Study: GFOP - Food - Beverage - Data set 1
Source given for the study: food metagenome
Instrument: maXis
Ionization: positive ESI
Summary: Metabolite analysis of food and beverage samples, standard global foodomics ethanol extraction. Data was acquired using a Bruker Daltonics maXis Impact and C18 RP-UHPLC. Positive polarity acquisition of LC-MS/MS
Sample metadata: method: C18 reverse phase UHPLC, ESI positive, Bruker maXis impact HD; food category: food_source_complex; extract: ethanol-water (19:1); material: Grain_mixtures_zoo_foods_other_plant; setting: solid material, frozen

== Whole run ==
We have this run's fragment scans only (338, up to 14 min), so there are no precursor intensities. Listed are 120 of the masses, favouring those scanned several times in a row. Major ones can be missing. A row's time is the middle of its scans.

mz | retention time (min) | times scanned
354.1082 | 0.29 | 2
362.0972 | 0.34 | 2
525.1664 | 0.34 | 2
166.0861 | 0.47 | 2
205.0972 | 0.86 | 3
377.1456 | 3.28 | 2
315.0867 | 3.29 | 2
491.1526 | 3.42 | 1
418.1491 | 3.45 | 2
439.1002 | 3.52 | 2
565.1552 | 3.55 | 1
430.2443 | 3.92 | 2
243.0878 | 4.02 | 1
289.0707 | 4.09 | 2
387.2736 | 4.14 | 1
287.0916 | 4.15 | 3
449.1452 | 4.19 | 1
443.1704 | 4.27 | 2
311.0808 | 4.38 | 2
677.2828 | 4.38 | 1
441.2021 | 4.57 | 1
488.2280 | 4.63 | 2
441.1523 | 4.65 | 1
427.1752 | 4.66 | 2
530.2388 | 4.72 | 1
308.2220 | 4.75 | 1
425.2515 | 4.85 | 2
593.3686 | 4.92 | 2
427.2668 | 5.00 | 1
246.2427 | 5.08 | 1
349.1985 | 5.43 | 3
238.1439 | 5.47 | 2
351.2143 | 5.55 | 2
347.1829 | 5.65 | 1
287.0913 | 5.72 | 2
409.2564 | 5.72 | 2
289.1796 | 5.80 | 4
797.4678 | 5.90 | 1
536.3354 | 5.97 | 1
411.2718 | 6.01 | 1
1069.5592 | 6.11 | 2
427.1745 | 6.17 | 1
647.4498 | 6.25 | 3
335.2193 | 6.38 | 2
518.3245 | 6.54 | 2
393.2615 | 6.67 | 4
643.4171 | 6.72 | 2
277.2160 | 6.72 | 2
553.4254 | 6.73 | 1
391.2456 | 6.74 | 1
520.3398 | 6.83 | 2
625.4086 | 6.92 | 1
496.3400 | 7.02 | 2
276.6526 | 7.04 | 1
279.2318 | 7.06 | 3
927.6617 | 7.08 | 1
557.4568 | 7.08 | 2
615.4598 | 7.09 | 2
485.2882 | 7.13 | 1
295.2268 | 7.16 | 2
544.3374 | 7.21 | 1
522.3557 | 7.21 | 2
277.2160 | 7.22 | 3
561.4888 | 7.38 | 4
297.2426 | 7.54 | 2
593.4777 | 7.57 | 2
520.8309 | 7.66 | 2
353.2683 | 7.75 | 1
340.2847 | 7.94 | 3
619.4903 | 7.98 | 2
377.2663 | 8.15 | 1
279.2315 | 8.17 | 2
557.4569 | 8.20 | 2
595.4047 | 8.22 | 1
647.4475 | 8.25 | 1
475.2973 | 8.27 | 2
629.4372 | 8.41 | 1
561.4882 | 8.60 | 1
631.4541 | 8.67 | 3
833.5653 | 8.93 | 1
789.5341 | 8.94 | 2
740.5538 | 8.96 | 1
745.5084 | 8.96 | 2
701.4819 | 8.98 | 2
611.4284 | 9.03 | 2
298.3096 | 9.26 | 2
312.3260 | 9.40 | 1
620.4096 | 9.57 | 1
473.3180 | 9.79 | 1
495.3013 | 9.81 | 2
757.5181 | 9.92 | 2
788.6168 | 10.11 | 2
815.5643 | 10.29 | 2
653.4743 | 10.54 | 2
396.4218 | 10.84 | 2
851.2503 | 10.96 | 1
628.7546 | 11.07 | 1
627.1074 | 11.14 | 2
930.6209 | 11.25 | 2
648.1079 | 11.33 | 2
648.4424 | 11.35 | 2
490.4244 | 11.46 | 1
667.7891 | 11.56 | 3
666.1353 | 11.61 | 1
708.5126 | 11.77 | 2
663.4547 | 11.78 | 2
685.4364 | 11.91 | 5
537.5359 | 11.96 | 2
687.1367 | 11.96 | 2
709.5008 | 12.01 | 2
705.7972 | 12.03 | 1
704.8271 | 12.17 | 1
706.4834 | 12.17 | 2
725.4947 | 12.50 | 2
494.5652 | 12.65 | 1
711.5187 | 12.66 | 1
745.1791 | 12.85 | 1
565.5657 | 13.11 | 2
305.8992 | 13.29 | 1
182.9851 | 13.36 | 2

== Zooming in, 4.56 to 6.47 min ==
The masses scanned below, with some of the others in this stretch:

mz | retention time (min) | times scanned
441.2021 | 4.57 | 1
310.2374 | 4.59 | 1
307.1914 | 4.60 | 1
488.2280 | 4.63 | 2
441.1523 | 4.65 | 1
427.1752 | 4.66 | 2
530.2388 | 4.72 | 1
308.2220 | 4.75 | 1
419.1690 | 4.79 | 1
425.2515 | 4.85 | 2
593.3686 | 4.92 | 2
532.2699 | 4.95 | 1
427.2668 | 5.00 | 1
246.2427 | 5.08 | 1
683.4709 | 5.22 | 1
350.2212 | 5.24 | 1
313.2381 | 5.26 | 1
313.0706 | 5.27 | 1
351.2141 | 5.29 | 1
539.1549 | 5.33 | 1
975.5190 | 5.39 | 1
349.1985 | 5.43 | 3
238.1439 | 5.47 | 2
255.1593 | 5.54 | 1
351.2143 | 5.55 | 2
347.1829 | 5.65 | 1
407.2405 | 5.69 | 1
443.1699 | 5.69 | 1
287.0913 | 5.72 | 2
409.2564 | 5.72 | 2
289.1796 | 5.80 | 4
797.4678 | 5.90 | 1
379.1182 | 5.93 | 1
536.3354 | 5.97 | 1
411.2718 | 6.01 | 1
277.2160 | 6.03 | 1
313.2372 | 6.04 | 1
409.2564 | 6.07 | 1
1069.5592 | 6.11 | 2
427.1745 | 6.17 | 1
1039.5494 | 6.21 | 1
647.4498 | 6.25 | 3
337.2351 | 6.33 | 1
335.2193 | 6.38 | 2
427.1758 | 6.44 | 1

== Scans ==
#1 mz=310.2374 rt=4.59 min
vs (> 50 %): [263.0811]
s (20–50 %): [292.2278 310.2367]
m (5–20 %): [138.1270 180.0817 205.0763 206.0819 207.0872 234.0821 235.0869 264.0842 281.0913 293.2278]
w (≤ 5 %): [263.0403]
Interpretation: The ion is C18H32NO3+. A better scan would help confirm this. Some main peaks are unassigned, so the spectrum may be mixed.

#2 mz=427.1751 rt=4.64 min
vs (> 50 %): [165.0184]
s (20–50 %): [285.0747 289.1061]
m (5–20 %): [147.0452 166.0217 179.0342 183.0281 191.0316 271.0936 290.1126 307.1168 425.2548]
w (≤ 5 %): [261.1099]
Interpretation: Tentative composition C24H27O7+.
Peaks:
  307.1168 C16H19O6+
  289.1061 C16H17O5+
  183.0281 C8H7O5+
  179.0342 C9H7O4+
  165.0184 C8H5O4+
  147.0452 C9H7O2+

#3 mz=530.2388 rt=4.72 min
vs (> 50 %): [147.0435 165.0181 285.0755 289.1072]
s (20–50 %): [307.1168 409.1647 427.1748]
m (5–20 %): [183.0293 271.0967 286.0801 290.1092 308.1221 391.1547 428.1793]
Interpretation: Tentative composition C28H36NO9+.
Peaks:
  427.1748 C24H27O7+
  409.1647 C24H25O6+
  307.1168 C16H19O6+
  289.1072 C16H17O5+
  285.0755 C16H13O5+
  271.0967 C16H15O4+
  183.0293 C8H7O5+
  165.0181 C8H5O4+
  147.0435 C9H7O2+

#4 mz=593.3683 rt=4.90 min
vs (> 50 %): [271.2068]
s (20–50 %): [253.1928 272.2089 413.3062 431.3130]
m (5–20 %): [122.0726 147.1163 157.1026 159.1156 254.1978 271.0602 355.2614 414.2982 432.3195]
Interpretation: The ion is C33H53O9+. A better scan would help confirm this.
Peaks:
  413.3062 C27H41O3+
  271.2068 C19H27O+
  271.0602 C15H11O5+
  147.1163 C11H15+
  122.0726 C8H10O+•

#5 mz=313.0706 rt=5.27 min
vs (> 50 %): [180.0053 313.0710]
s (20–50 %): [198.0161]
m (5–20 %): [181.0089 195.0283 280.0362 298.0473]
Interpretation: Likely formula C17H12O6 ([M+H]+, ion C17H13O6+).
Peaks:
  313.0710 C17H13O6+ (precursor)
  298.0473 C16H10O6+•
  198.0161 C8H6O6+•
  195.0283 C9H7O5+
Ranked candidates for C17H12O6 [M+H]+:
  Betavulgarin, COc1c2c(cc3occ(-c4ccccc4O)c(=O)c13)OCO2 49%
  not listed 51%

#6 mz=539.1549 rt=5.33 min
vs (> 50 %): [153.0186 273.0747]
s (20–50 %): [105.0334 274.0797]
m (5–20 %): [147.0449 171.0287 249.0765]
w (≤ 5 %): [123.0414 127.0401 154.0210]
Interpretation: The ion is C28H27O11+.

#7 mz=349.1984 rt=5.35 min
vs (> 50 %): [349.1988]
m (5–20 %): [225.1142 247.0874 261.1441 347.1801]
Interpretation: Tentative composition C18H30NaO5+. A better scan would help confirm this.

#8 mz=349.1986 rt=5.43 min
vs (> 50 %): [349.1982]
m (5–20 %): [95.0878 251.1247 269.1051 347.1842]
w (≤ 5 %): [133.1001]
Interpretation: Tentative composition C18H30NaO5+.

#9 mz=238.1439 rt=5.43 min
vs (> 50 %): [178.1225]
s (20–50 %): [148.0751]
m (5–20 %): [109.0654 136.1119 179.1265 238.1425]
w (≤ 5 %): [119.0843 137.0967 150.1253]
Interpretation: Likely formula C13H19NO3 ([M+H]+, ion C13H20NO3+).
Peaks:
  238.1425 C13H20NO3+ (precursor)
  178.1225 C11H16NO+ (loss of C2H4O2)
  148.0751 C9H10NO+ (loss of C4H10O2)
  137.0967 C9H13O+
  136.1119 C9H14N+
  109.0654 C7H9O+

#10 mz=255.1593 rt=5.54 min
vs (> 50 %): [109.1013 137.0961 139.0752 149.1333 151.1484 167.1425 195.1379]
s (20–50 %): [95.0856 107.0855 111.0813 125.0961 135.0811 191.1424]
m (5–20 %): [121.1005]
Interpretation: The ion is C14H23O4+.
Peaks:
  195.1379 C12H19O2+ (loss of C2H4O2)
  191.1424 C13H19O+ (loss of CH2O2 + H2O)
  167.1425 C11H19O+ (loss of C3H4O3)
  151.1484 C11H19+
  149.1333 C11H17+
  139.0752 C8H11O2+
  137.0961 C9H13O+
  135.0811 C9H11O+
  125.0961 C8H13O+
  121.1005 C9H13+
  111.0813 C7H11O+
  109.1013 C8H13+
  107.0855 C8H11+
  95.0856 C7H11+

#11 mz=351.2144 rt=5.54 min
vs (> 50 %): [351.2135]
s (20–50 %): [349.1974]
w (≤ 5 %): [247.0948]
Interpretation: The ion is C18H32NaO5+. This ion alone may not settle the call.

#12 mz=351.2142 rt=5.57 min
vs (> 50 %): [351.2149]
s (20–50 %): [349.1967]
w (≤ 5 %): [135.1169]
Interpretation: The ion is C18H32NaO5+. This ion alone may not settle the call.

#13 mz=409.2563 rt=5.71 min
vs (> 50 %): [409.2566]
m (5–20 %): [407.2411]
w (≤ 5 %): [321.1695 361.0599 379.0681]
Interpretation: Tentative composition C21H38NaO6+.

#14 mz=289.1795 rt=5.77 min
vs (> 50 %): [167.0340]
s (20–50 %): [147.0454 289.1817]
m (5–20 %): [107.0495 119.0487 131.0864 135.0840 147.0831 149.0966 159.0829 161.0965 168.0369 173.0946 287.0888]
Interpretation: The ion is C18H25O3+. A better scan would help confirm this. Some main peaks are unassigned, so the spectrum may be mixed.

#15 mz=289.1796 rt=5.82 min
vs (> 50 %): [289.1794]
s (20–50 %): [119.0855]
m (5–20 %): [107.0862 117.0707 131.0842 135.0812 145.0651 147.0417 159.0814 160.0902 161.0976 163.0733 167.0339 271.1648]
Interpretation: The ion is C18H25O3+.

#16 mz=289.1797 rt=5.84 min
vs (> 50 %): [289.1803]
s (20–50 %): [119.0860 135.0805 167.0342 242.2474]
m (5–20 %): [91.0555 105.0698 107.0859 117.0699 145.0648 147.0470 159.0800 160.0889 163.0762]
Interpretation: The ion is C18H25O3+.

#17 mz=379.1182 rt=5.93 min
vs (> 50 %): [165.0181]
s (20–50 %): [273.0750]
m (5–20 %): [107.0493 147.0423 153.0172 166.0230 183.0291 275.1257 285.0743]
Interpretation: Likely formula C22H18O6 ([M+H]+, ion C22H19O6+). Likely class: Diarylheptanoids.
Peaks:
  273.0750 C15H13O5+
  183.0291 C8H7O5+
  165.0181 C8H5O4+
  107.0493 C7H7O+
Ranked candidates for C22H18O6 [M+H]+:
  Phelligrin A, O=C1CC(c2ccc(O)cc2)Oc2cc(O)c(Cc3ccccc3O)c(O)c21 13%
  O=C1CC(c2ccc(O)cc2)Oc2c(Cc3ccccc3O)c(O)cc(O)c21 (in silico) 4%
  not listed 83%

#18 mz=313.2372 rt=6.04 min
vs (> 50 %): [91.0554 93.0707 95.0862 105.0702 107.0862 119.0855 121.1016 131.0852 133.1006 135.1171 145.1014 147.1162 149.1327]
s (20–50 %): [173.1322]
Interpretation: The ion is C18H33O4+.
Peaks:
  149.1327 C11H17+
  147.1162 C11H15+
  145.1014 C11H13+
  135.1171 C10H15+
  133.1006 C10H13+
  131.0852 C10H11+
  121.1016 C9H13+
  119.0855 C9H11+
  107.0862 C8H11+
  105.0702 C8H9+
  95.0862 C7H11+
  93.0707 C7H9+

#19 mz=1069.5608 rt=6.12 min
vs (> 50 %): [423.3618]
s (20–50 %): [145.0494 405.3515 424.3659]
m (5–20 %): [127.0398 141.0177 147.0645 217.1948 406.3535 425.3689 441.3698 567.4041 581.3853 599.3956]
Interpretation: Likely Soyasaponin bg, CC1=C(O)C(=O)CC(OC2CC(C)(C)CC3C4=CCC5C6(C)CCC(OC7OC(C(=O)O)C(O)C(O)C7OC7OC(CO)C(O)C(O)C7OC7OC(C)C(O)C(O)C7O)C(C)(CO)C6CCC5(C)C4(C)CCC23C)O1 or a close isomer (C54H84O21, [M+H]+).
Peaks:
  599.3956 C36H55O7+
  423.3618 C30H47O+
  405.3515 C30H45+
  217.1948 C16H25+
  147.0645 C6H11O4+
  145.0494 C6H9O4+
  141.0177 C6H5O4+
  127.0398 C6H7O3+

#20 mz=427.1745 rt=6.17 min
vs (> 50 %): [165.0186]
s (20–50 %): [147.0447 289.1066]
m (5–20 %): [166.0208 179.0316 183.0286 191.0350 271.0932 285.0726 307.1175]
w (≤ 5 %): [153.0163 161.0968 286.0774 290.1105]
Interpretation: Tentative composition C24H27O7+.
Peaks:
  307.1175 C16H19O6+
  289.1066 C16H17O5+
  191.0350 C10H7O4+
  183.0286 C8H7O5+
  165.0186 C8H5O4+
  161.0968 C11H13O+
  147.0447 C9H7O2+

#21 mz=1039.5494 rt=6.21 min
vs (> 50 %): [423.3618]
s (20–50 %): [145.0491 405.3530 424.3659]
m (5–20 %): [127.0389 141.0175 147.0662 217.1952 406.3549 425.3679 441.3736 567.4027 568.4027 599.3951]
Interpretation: Likely 3-Rha(1-2)Ara(1-2)GluA-22-DDMP Soyasaponenol B (NMR), CC1=C(O)C(=O)CC(OC2CC(C)(C)CC3C4=CCC5C6(C)CCC(OC7OC(C(=O)O)C(O)C(O)C7OC7OCC(O)C(O)C7OC7OC(C)C(O)C(O)C7O)C(C)(CO)C6CCC5(C)C4(C)CCC23C)O1 or a close isomer (C53H82O20, [M+H]+).
Peaks:
  599.3951 C36H55O7+
  441.3736 C30H49O2+
  423.3618 C30H47O+
  405.3530 C30H45+
  217.1952 C16H25+
  147.0662 C6H11O4+
  145.0491 C6H9O4+
  141.0175 C6H5O4+
  127.0389 C6H7O3+

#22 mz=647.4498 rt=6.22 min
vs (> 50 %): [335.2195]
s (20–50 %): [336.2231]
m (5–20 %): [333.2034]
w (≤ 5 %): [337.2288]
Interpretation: Tentative composition C36H64NaO8+.
Peaks:
  335.2195 C18H32NaO4+
  333.2034 C18H30NaO4+

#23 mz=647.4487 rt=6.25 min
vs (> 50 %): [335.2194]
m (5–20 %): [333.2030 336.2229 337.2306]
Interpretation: Tentative composition C36H64NaO8+.
Peaks:
  335.2194 C18H32NaO4+
  333.2030 C18H30NaO4+

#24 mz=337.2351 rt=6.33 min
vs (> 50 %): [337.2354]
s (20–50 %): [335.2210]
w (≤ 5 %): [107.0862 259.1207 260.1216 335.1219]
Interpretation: Tentative composition C18H34NaO4+.

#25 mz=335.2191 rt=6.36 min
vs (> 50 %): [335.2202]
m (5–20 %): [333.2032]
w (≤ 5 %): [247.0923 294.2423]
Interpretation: Likely formula C18H32O4 ([M+Na]+, ion C18H32NaO4+).

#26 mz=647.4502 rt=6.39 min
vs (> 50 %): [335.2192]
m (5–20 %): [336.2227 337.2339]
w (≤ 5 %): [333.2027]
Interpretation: The ion is C36H64NaO8+.
Peaks:
  337.2339 C18H34NaO4+
  335.2192 C18H32NaO4+
  333.2027 C18H30NaO4+

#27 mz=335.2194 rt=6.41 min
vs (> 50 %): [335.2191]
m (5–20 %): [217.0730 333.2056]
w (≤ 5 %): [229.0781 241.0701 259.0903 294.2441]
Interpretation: Likely formula C18H32O4 ([M+Na]+, ion C18H32NaO4+).

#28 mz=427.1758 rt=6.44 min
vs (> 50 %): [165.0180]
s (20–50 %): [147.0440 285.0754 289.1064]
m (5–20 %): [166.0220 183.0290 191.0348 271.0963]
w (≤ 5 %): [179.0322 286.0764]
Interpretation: Tentative composition C24H27O7+.
Peaks:
  289.1064 C16H17O5+
  285.0754 C16H13O5+
  271.0963 C16H15O4+
  191.0348 C10H7O4+
  183.0290 C8H7O5+
  165.0180 C8H5O4+
  147.0440 C9H7O2+

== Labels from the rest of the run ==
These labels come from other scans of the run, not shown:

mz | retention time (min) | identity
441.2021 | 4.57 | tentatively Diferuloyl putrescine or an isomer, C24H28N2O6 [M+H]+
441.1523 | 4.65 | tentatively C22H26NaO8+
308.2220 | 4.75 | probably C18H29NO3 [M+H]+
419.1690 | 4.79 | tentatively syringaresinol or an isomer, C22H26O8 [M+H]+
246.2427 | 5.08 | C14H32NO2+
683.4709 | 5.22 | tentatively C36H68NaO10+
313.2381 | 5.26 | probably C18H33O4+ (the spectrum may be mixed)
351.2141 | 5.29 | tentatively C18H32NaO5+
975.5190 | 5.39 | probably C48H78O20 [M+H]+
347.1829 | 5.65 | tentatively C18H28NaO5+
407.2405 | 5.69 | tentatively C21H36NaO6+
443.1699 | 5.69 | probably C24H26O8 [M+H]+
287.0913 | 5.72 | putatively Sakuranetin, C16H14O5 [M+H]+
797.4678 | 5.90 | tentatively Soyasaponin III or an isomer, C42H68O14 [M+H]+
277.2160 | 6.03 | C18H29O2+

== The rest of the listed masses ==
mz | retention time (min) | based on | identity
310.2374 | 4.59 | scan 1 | probably C18H32NO3+ (the spectrum may be mixed)
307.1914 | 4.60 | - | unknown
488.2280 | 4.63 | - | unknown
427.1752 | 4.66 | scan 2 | tentatively C24H27O7+
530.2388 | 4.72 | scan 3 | tentatively C28H36NO9+
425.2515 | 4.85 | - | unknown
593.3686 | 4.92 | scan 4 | probably C33H53O9+
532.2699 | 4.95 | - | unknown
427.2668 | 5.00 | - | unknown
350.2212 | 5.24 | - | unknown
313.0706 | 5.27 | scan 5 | probably C17H12O6 [M+H]+
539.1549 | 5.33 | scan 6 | probably C28H27O11+
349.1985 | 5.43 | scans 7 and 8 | tentatively C18H30NaO5+
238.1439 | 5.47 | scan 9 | probably C13H19NO3 [M+H]+
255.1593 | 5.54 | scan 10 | C14H23O4+
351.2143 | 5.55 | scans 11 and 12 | probably C18H32NaO5+
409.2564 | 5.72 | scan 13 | tentatively C21H38NaO6+
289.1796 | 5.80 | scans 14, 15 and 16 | probably C18H25O3+ (the spectrum may be mixed)
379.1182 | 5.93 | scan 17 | probably C22H18O6 [M+H]+
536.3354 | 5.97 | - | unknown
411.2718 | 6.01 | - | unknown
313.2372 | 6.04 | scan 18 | C18H33O4+
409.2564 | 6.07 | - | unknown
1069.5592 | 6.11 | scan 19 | likely Soyasaponin bg or an isomer, C54H84O21 [M+H]+
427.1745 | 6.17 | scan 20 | tentatively C24H27O7+
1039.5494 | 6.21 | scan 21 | likely 3-Rha(1-2)Ara(1-2)GluA-22-DDMP Soyasaponenol B (NMR) or an isomer, C53H82O20 [M+H]+
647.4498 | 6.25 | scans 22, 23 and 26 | tentatively C36H64NaO8+
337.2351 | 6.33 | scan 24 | tentatively C18H34NaO4+
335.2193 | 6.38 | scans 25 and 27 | probably C18H32O4 [M+Na]+
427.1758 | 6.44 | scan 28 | tentatively C24H27O7+